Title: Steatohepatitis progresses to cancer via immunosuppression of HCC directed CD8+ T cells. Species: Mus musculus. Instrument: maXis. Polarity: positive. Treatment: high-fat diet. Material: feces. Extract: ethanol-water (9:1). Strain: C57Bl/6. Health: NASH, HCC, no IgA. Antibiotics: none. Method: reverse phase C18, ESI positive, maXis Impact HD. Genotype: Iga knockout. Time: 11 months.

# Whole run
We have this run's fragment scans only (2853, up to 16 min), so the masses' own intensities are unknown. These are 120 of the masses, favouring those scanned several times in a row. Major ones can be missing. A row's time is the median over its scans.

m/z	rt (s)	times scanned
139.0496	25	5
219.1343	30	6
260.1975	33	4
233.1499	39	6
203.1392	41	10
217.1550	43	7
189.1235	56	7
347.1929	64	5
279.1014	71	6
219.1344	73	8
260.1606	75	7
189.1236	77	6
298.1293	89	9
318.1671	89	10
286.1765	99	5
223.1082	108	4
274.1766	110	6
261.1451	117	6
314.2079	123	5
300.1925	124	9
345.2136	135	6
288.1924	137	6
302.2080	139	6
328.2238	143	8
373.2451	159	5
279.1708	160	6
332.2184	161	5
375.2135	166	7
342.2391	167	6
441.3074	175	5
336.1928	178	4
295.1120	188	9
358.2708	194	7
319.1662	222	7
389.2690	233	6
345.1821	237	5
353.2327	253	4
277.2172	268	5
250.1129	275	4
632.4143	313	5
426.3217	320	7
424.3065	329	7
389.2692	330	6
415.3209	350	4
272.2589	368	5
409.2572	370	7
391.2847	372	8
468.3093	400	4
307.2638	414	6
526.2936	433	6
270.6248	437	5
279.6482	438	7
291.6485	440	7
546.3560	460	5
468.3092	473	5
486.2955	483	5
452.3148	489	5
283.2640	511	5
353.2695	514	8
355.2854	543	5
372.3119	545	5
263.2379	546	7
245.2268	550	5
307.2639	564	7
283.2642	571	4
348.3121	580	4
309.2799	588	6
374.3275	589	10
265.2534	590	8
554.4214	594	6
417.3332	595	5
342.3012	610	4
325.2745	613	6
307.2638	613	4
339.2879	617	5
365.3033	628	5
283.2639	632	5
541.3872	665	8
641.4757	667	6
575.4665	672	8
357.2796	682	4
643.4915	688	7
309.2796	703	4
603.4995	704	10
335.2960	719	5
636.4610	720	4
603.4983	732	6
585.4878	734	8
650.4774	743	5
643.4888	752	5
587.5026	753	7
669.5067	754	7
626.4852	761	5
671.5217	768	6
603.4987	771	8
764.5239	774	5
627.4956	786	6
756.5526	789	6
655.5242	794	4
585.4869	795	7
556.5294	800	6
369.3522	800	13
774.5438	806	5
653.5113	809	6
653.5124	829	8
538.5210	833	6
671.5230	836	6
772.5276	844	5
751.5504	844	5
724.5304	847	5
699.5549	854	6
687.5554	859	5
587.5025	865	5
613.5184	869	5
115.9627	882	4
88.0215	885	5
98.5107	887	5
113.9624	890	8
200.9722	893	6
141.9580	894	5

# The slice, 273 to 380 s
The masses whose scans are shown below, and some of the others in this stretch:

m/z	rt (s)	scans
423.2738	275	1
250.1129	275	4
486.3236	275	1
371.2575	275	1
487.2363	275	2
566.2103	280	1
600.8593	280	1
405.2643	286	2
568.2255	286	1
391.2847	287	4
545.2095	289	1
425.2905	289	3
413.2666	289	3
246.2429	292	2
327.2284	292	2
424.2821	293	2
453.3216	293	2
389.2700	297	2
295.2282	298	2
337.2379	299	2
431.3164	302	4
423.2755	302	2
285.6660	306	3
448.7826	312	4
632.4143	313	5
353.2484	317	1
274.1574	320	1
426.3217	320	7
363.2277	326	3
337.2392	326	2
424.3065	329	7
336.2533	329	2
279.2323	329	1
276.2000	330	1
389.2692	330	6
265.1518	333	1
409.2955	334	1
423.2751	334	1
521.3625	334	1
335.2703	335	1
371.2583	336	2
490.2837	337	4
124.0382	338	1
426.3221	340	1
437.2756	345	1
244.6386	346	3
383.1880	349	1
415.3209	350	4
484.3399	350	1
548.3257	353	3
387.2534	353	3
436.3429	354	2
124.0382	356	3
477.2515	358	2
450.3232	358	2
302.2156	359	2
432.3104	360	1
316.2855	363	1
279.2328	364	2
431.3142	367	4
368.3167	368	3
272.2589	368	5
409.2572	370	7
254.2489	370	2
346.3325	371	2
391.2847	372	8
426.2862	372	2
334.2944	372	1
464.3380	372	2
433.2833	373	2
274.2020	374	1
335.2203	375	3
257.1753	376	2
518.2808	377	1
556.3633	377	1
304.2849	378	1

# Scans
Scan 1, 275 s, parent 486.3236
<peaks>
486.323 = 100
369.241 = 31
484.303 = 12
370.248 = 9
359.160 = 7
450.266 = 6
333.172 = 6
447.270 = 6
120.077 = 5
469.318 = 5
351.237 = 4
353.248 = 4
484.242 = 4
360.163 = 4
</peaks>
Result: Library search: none. Formula: undetermined.

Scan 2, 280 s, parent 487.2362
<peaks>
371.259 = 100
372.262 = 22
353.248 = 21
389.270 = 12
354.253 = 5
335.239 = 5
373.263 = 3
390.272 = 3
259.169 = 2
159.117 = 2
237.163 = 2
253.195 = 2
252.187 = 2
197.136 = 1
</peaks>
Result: Likely formula C24H38O8S ([M+H]+, ion C24H39O8S+).
Annotated peaks: 335.239: C21H35OS+; 353.248: C21H37O2S+; 371.259: C21H39O3S+
Candidates for C24H38O8S [M+H]+, with the chance of each: 32% CC(CCC(=O)O)C1CCC2C3C(OS(=O)(=O)O)CC4CC(=O)CCC4(C)C3CC(O)C12C; 4% CC(CCC(=O)O)C1CCC2C3C(O)CC4CC(=O)CCC4(C)C3CC(OS(=O)(=O)O)C12C (in silico); 3% CC(CCC(=O)O)C1CCC2C3C(O)C=C4CC(OS(=O)(=O)O)CCC4(C)C3CC(O)C12C (in silico); 61% none of these

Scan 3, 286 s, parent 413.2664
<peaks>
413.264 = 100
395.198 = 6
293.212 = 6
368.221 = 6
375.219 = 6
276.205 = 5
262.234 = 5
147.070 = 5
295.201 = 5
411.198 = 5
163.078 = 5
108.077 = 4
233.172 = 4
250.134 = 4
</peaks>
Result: Ion formula probably C24H38NaO4+. This scan alone may not settle the call.

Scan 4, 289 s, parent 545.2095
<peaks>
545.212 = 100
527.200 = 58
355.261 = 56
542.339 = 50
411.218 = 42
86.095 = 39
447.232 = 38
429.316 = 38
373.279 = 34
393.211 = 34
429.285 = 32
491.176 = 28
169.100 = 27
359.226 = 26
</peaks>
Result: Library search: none. Formula: undetermined. Mass differences fit 3 H2O to 491.176. By mass alone: 169.100 C13H13+.

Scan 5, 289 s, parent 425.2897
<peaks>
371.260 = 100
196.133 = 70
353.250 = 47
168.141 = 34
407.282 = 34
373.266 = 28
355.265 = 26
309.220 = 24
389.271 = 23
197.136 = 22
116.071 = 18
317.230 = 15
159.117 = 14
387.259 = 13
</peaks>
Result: The ion is C24H41O6+.

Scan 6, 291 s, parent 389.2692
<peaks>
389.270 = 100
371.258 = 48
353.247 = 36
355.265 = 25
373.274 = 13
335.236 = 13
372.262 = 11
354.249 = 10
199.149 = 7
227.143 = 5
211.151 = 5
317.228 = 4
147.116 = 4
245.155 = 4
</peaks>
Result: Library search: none. Formula: undetermined. Mass differences fit 2 H2O to 353.247, 3 H2O to 335.236. By mass alone: 147.116 C11H15+.

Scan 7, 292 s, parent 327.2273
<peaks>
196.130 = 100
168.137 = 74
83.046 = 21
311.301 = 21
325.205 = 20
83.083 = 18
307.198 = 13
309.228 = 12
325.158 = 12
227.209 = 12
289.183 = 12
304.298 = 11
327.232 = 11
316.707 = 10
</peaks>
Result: Ion formula probably C17H31N2O4+. This scan alone may not settle the call. Some main peaks are unassigned, so the spectrum may be mixed.

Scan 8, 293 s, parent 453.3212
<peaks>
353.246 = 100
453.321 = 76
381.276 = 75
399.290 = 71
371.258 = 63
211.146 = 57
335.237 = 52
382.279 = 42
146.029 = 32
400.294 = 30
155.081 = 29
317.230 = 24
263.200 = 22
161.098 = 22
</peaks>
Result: Likely formula C26H44O6 ([M+H]+, ion C26H45O6+).

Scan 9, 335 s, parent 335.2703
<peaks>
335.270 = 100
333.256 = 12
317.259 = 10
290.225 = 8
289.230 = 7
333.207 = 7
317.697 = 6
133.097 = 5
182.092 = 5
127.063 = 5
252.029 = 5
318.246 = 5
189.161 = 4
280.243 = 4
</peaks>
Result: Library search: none. Formula: undetermined.

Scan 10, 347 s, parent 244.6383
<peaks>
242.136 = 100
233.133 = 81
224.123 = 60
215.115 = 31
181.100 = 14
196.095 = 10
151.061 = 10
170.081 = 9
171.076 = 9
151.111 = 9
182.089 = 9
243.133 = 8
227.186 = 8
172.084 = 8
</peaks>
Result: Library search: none. Formula: undetermined.

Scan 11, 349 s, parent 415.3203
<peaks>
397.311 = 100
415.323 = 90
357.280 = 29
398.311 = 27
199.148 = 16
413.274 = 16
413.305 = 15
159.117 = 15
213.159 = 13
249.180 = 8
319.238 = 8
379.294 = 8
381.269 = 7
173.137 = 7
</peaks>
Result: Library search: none. Formula: undetermined. By mass alone: 159.117 C12H15+.

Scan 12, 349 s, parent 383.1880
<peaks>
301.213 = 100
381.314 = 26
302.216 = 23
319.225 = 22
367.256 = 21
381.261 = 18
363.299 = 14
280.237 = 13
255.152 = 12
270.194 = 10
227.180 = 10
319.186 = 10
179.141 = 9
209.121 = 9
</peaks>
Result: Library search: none. Formula: undetermined.

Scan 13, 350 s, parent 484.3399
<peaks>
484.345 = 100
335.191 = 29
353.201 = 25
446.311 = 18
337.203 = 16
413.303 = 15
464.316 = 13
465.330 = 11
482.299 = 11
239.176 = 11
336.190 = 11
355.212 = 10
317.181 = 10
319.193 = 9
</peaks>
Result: Ion formula probably C27H48NO4S+. What was isolated is the M+2 isotope of that ion.

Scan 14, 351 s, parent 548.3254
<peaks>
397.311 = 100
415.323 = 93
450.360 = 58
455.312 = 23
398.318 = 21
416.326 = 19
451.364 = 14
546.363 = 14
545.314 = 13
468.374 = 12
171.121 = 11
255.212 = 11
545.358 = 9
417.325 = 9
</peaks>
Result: Likely formula C27H46O8S ([M+NH4]+, ion C27H50NO8S+). Likely class: Steroids and steroid derivatives.
Annotated peaks: 255.212: C16H31S+; 397.311: C24H45O2S+; 415.323: C24H47O3S+

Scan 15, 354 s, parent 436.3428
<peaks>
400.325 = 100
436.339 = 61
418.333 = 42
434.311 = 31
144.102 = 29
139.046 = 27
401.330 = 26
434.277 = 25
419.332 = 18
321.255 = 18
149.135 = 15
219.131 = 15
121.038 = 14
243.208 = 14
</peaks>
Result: The ion is C26H46NO4+.

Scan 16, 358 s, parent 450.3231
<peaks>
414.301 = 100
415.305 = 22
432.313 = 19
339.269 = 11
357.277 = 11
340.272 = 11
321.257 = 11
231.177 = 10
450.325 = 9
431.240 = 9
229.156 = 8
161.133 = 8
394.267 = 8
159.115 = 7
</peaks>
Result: The ion is C26H44NO5+. This scan alone may not settle the call.

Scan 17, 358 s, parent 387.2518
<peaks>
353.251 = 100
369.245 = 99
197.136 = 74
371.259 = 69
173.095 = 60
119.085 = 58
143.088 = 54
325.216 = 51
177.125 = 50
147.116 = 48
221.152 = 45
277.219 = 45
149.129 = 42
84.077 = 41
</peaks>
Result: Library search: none. Formula: undetermined. By mass alone: 147.116 C11H15+, 119.085 C9H11+.

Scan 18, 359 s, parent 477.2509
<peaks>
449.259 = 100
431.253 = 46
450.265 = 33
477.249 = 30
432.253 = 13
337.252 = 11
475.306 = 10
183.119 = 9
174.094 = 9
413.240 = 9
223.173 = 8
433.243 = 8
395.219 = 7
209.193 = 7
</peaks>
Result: Ion formula probably C27H33N4O4+.

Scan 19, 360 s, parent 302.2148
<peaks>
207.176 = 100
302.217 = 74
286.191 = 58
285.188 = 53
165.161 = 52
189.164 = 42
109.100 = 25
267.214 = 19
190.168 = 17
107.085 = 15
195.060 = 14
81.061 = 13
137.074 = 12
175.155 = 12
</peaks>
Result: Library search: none. Formula: undetermined. Mass differences fit NH3 to 285.188.

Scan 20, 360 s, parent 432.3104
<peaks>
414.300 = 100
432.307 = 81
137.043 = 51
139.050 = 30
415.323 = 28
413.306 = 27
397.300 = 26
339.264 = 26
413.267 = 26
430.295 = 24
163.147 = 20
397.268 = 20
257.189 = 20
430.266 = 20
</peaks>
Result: Ion formula probably C26H42NO4+.

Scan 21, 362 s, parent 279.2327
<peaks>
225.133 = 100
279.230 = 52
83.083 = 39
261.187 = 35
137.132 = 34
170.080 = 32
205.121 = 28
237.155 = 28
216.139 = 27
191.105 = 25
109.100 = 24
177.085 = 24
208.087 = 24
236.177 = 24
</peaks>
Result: Ion formula probably C18H31O2+. Some main peaks are unassigned, so the spectrum may be mixed.

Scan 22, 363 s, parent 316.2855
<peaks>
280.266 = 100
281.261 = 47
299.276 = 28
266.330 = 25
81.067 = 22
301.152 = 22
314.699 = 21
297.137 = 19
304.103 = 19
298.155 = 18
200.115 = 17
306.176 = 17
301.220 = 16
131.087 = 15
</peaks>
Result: Ion formula probably C18H38NO3+. Some main peaks are unassigned, so the spectrum may be mixed.

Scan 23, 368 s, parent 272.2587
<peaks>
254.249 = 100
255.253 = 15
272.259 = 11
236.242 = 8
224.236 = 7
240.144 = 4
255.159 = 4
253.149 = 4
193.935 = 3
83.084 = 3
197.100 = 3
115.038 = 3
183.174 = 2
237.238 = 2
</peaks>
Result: The ion is C16H34NO2+. This scan alone may not settle the call.

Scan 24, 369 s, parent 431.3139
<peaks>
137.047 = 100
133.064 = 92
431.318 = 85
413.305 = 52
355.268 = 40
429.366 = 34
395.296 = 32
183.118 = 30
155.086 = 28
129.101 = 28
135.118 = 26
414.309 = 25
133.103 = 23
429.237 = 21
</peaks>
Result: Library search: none. Formula: undetermined. By mass alone: 155.086 C12H11+.

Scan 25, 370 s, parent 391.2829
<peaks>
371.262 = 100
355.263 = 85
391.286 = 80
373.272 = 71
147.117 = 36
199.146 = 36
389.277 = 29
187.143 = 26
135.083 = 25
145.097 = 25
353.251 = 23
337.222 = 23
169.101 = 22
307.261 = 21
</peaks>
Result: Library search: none. Formula: undetermined.

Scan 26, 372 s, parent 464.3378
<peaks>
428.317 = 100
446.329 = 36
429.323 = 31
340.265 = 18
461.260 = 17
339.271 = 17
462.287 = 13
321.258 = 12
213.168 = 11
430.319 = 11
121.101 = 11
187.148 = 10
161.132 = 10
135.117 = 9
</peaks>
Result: The ion is C27H46NO5+.

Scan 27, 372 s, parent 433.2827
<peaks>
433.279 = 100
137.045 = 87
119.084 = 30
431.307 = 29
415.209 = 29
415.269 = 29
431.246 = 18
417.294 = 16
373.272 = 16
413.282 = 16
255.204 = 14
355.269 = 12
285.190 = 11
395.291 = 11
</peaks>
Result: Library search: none. Formula: undetermined. Mass differences fit H2O to 415.269.

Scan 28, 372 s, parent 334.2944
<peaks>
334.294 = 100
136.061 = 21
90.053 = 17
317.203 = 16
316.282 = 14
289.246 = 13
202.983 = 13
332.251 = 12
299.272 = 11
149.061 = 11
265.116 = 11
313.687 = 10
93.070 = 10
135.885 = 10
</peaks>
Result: Ion formula probably C18H40NO4+. This scan alone may not settle the call.

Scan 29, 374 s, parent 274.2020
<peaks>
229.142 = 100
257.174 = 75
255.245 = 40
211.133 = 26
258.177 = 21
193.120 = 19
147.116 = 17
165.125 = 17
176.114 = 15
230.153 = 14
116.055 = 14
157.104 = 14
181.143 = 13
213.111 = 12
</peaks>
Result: Ion formula probably C14H28NO4+.

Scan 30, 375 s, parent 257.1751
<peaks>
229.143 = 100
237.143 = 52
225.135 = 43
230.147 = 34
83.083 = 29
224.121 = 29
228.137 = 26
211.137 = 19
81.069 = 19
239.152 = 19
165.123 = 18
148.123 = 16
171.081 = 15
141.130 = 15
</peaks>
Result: Ion formula probably C14H25O4+. Some main peaks are unassigned, so the spectrum may be mixed.

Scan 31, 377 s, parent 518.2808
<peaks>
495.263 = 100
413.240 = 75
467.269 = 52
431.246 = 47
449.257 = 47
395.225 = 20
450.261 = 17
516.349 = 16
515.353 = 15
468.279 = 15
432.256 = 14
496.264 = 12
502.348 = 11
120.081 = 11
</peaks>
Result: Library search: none. Formula: undetermined. By mass alone: 120.081 C8H10N+.

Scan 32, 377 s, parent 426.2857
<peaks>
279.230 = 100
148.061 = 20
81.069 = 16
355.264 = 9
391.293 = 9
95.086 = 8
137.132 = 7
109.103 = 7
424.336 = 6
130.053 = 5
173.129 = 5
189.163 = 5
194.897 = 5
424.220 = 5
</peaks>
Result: Ion formula probably C23H40NO6+.
Annotated peaks: 81.069: C6H9+; 137.132: C10H17+; 189.163: C14H21+; 279.230: C18H31O2+

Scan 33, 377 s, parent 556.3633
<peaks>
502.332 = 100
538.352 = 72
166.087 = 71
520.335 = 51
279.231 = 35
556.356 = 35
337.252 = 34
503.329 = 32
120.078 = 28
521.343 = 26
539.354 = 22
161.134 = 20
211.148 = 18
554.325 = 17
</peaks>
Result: Likely Phe-CA, CC(CCC(=O)NC(Cc1ccccc1)C(=O)O)C1CCC2C3C(O)CC4CC(O)CCC4(C)C3CC(O)C12C or a close isomer (C33H49NO6, [M+H]+).

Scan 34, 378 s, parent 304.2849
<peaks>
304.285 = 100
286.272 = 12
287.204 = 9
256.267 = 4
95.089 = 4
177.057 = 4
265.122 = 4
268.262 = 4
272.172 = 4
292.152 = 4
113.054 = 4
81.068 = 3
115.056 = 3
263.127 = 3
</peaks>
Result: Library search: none. Formula: undetermined. Mass differences fit H2O to 286.272, 2 H2O to 268.262.

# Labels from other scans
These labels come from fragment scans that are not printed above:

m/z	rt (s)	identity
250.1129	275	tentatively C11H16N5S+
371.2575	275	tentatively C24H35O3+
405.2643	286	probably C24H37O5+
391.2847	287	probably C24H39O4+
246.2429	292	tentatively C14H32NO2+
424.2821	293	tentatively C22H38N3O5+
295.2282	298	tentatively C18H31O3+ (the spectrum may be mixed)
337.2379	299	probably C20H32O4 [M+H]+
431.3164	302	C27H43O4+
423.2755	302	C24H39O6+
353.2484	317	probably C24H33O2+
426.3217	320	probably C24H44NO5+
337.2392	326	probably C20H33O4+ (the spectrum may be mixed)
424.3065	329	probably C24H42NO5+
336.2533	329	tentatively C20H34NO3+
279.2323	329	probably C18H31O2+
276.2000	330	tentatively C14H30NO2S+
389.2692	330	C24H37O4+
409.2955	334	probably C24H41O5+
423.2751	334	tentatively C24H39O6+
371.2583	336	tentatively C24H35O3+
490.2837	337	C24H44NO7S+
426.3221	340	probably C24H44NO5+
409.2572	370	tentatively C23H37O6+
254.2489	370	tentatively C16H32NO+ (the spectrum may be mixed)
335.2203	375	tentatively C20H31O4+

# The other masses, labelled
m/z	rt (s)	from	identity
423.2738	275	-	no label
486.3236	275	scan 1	no label
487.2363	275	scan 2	probably C24H38O8S [M+H]+
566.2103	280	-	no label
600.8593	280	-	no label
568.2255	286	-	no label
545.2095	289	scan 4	no label
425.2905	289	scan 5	probably C24H41O6+
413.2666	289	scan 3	tentatively C24H38NaO4+
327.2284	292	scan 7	tentatively C17H31N2O4+ (the spectrum may be mixed)
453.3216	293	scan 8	probably C26H44O6 [M+H]+
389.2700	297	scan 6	no label
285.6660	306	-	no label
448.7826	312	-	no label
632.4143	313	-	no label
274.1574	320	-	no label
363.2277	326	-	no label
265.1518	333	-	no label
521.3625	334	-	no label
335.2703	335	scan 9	no label
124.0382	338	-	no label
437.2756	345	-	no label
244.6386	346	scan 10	no label
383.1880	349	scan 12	no label
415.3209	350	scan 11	no label
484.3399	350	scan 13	perhaps an isotope peak of C27H48NO4S+
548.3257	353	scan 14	probably C27H46O8S [M+NH4]+
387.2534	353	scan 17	no label
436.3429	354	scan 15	probably C26H46NO4+
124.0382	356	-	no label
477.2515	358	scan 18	tentatively C27H33N4O4+
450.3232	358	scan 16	probably C26H44NO5+
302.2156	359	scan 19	no label
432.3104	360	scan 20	tentatively C26H42NO4+
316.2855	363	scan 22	tentatively C18H38NO3+ (the spectrum may be mixed)
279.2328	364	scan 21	tentatively C18H31O2+ (the spectrum may be mixed)
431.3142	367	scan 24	no label
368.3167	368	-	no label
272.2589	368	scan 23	probably C16H34NO2+
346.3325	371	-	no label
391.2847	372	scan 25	no label
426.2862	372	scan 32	tentatively C23H40NO6+
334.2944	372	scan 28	tentatively C18H40NO4+
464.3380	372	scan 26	probably C27H46NO5+
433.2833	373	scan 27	no label
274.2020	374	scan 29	tentatively C14H28NO4+
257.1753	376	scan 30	tentatively C14H25O4+ (the spectrum may be mixed)
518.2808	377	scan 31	no label
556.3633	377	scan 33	likely Phe-CA or an isomer, C33H49NO6 [M+H]+
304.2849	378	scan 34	no label